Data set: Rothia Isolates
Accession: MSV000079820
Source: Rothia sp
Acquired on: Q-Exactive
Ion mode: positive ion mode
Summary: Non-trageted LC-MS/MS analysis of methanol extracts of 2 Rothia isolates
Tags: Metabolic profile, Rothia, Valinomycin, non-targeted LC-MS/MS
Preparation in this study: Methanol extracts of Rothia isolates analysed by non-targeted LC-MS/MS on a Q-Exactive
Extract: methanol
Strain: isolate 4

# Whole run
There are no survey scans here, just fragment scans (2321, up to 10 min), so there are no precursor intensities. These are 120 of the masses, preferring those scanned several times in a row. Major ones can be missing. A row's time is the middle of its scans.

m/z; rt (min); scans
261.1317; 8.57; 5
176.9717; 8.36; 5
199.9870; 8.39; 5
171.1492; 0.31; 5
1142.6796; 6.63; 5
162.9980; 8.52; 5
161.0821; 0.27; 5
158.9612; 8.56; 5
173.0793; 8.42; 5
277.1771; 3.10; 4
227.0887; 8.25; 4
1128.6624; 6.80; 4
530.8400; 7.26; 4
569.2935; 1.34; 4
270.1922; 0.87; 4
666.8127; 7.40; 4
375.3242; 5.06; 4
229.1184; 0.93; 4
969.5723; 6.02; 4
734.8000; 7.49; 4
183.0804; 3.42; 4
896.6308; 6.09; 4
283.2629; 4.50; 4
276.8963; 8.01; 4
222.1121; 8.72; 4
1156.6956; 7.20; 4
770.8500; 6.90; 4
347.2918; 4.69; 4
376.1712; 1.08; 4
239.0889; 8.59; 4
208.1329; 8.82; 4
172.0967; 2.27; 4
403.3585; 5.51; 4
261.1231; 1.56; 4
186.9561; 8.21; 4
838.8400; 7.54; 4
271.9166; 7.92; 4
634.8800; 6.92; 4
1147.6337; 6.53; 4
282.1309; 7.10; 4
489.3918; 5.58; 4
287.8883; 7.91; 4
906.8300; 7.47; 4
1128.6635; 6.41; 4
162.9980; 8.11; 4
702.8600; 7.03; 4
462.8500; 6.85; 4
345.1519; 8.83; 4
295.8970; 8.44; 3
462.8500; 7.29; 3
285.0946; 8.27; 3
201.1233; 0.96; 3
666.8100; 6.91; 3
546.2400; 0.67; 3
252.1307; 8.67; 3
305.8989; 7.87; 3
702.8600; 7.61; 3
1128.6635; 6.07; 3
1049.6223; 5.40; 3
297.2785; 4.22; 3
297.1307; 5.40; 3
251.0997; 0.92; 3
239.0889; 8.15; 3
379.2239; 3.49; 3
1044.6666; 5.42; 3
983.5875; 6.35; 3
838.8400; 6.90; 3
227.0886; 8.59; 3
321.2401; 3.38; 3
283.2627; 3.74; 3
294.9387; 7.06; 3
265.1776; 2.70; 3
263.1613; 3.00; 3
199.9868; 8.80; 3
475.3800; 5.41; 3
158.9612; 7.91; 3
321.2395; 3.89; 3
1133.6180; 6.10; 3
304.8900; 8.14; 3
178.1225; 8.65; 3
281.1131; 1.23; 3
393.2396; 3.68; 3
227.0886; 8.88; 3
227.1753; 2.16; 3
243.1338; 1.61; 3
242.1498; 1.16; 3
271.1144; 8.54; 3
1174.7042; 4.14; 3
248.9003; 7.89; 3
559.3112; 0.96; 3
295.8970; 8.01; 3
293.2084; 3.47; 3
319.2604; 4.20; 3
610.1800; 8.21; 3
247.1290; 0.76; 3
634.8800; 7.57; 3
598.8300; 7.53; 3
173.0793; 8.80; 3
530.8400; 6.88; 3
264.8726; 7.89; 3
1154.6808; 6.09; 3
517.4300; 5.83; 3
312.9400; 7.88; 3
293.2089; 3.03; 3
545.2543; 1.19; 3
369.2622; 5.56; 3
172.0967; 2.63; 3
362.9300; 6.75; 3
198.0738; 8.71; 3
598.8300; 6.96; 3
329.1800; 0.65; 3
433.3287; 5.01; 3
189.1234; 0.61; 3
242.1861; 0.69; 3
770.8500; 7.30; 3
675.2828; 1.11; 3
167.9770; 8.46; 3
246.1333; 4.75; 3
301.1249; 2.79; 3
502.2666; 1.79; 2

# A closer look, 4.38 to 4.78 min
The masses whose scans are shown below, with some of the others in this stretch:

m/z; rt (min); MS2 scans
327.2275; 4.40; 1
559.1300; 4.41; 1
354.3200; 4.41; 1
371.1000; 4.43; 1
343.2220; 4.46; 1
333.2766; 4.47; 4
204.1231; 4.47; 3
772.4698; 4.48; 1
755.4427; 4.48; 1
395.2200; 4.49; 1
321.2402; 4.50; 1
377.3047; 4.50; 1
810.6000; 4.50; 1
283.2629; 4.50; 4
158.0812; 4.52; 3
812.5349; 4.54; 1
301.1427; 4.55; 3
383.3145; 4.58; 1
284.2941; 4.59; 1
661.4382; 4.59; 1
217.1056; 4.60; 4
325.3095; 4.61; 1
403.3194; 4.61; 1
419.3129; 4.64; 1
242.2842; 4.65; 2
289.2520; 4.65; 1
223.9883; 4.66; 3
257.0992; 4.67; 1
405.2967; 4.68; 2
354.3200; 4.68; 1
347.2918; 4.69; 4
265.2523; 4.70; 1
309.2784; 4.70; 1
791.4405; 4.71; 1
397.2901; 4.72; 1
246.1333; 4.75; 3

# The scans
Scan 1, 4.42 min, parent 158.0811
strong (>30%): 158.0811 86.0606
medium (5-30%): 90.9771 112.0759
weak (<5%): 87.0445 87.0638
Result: Ion formula C7H12NO3+; adduct and structure open.

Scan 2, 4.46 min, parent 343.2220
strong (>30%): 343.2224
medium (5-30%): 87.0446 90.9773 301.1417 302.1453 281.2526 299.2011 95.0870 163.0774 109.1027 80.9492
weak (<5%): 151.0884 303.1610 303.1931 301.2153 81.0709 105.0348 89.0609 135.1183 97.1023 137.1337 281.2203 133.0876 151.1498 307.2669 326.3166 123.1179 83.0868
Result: Tentative composition C17H31N2O5+. This spectrum alone may not be enough to confirm it.

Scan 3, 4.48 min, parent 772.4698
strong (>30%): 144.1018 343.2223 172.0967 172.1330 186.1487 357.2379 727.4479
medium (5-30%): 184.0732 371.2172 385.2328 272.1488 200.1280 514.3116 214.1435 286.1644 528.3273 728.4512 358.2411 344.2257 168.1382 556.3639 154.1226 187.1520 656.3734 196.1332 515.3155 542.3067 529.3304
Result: Losses from the precursor: CH3NO to 727.4479. Small ions: 172.0967 C8H14NO3+, 168.1382 C10H18NO+, 154.1226 C9H16NO+, 144.1018 C7H14NO2+.

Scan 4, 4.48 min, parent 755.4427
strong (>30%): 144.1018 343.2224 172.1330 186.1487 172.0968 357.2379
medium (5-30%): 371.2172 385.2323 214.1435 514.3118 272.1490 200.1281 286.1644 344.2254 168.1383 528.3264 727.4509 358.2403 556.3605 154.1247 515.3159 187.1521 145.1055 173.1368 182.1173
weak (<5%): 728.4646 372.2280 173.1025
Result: Small ions: 172.1330 C9H18NO2+, 172.0968 C8H14NO3+, 168.1383 C10H18NO+, 144.1018 C7H14NO2+.

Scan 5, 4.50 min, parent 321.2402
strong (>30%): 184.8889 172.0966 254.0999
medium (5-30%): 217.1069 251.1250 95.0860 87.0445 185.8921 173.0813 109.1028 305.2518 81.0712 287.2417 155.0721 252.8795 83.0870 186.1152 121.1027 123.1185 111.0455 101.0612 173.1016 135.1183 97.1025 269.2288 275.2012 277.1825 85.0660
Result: Small ions: 95.0860 C7H11+, 87.0445 C4H7O2+.

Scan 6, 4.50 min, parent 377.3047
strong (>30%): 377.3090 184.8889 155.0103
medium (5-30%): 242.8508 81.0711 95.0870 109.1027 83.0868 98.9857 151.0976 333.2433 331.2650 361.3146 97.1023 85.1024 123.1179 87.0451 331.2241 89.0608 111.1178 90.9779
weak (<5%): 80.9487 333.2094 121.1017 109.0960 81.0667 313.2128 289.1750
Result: Small ions: 151.0976 C7H11N4+, 121.1017 C9H13+.

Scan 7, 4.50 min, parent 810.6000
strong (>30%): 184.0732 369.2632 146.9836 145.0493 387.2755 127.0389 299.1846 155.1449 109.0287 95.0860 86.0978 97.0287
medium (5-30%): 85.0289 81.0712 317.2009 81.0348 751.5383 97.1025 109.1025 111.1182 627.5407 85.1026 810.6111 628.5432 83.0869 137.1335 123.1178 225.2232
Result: Ion formula C46H85NO8P+; adduct and structure open. Likely class: Glycerophospholipids.

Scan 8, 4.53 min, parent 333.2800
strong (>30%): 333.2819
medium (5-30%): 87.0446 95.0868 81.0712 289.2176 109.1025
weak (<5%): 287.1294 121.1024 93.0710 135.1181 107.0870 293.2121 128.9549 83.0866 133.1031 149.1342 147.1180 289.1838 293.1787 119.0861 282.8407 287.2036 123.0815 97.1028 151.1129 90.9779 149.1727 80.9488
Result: Small ions: 119.0861 C9H11+, 87.0446 C4H7O2+.

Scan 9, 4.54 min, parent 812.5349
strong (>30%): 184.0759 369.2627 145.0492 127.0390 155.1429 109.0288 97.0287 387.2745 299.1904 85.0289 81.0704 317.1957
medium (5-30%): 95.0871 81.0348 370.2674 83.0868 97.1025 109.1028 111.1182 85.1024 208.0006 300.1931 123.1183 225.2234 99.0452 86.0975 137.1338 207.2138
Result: Small ions: 155.1429 C10H19O+, 127.0390 C6H7O3+, 109.0288 C6H5O2+, 97.0287 C5H5O2+, 85.0289 C4H5O2+.

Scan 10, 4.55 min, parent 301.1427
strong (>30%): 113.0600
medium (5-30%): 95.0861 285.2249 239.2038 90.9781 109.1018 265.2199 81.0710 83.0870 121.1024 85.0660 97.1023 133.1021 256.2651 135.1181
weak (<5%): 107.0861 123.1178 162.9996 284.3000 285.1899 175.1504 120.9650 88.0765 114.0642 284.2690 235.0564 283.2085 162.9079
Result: Small ions: 113.0600 C6H9O2+, 109.1018 C8H13+, 95.0861 C7H11+. Candidate ion formulas, none certain: C18H21O4+ 0.32.

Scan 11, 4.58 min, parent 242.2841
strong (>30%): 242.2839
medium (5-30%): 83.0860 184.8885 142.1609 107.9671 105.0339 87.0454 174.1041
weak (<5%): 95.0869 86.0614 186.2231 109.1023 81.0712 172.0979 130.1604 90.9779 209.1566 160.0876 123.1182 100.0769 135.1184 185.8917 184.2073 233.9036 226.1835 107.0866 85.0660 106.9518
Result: Tentative composition C16H36N+.

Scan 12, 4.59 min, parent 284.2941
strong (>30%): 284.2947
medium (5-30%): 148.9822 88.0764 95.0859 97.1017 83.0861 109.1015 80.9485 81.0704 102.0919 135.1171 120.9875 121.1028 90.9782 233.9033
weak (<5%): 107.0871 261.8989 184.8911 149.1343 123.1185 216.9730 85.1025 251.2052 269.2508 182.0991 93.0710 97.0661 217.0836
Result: Tentative composition C18H38NO+.

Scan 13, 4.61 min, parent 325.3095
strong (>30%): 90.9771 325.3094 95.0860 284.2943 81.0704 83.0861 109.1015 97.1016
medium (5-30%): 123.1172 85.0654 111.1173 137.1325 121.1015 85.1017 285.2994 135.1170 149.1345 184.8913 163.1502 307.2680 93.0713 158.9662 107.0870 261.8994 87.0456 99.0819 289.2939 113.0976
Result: Ion formula C21H41O2+; adduct and structure open. This scan alone may not settle the call.

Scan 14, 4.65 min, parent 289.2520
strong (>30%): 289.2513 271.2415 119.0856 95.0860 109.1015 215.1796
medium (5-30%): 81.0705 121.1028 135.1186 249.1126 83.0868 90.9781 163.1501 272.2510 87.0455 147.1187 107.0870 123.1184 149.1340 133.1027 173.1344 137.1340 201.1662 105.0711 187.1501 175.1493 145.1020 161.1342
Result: Losses from the precursor: H2O to 271.2415. Ion formula C20H33O+; adduct and structure open. This scan alone may not settle the call.

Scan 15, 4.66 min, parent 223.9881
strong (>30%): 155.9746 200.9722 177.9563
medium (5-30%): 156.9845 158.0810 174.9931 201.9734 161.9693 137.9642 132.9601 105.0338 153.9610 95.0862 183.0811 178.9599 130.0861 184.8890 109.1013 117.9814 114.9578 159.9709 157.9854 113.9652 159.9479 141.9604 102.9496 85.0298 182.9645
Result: Likely inorganic or metal-containing ion.

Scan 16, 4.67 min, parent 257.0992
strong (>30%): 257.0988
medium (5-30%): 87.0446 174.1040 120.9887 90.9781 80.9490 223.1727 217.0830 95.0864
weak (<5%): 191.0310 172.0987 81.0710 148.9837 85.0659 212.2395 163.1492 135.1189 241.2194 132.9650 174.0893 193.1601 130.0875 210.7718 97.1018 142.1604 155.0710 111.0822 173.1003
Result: Small ions: 97.1018 C7H13+, 87.0446 C4H7O2+.

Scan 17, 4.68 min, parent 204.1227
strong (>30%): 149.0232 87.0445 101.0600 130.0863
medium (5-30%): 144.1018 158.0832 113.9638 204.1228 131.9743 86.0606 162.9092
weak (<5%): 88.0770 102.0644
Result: Losses from the precursor: C2H4O2 to 144.1018. Ion formula C9H18NO4+; adduct and structure open. Likely class: Carboxylic acids and derivatives.

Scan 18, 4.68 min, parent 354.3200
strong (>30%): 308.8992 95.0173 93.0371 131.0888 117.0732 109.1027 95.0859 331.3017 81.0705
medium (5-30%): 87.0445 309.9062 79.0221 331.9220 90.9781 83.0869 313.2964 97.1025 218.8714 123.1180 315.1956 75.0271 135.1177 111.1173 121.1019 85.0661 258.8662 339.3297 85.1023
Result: Small ions: 111.1173 C8H15+, 95.0859 C7H11+, 87.0445 C4H7O2+, 81.0705 C6H9+.

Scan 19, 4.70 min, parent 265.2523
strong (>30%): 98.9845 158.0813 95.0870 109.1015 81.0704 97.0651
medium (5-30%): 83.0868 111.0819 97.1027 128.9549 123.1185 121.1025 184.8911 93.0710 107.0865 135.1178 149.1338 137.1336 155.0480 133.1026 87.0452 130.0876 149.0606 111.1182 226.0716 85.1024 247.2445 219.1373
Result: Small ions: 109.1015 C8H13+, 97.0651 C6H9O+, 81.0704 C6H9+.

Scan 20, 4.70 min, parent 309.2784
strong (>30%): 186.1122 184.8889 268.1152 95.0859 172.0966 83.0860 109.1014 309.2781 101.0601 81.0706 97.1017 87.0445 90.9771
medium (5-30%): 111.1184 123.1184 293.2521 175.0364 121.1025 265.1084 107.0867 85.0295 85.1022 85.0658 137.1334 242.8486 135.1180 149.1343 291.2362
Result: Ion formula C20H37O2+; adduct and structure open.

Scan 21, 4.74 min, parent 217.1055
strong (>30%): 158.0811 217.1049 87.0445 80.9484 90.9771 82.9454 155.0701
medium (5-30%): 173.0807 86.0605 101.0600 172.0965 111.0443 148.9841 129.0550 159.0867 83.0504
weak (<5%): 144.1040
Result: Tentative composition C9H14N4NaO+. This spectrum alone may not be enough to confirm it.

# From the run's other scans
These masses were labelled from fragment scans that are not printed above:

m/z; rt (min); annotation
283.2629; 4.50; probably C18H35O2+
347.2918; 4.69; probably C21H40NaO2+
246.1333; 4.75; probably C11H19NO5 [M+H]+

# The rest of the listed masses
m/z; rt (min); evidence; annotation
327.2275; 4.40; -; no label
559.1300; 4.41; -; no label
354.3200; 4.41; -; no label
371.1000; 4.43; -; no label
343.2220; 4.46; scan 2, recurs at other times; tentatively C17H31N2O5+ (perhaps background, or a peak's tail)
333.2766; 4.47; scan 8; no label
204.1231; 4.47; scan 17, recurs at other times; C9H18NO4+ (perhaps background, or a peak's tail)
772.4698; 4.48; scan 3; no label
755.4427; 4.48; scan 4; no label
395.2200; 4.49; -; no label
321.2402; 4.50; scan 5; no label
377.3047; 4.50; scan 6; no label
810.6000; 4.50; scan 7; C46H85NO8P+
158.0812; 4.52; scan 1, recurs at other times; C7H12NO3+ (perhaps background, or a peak's tail)
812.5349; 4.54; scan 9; no label
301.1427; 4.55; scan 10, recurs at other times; no label (perhaps background, or a peak's tail)
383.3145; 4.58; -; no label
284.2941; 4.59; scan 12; tentatively C18H38NO+
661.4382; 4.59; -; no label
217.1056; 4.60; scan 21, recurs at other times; tentatively C9H14N4NaO+ (perhaps background, or a peak's tail)
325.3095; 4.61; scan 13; probably C21H41O2+
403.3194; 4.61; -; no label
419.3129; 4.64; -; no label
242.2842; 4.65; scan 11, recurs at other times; tentatively C16H36N+ (perhaps background, or a peak's tail)
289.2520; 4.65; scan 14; probably C20H33O+
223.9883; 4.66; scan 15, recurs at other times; probably an inorganic or metal-containing ion (perhaps background, or a peak's tail)
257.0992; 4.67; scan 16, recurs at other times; no label (perhaps background, or a peak's tail)
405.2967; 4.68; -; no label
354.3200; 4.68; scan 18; no label
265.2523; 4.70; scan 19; no label
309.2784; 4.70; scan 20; probably C20H37O2+
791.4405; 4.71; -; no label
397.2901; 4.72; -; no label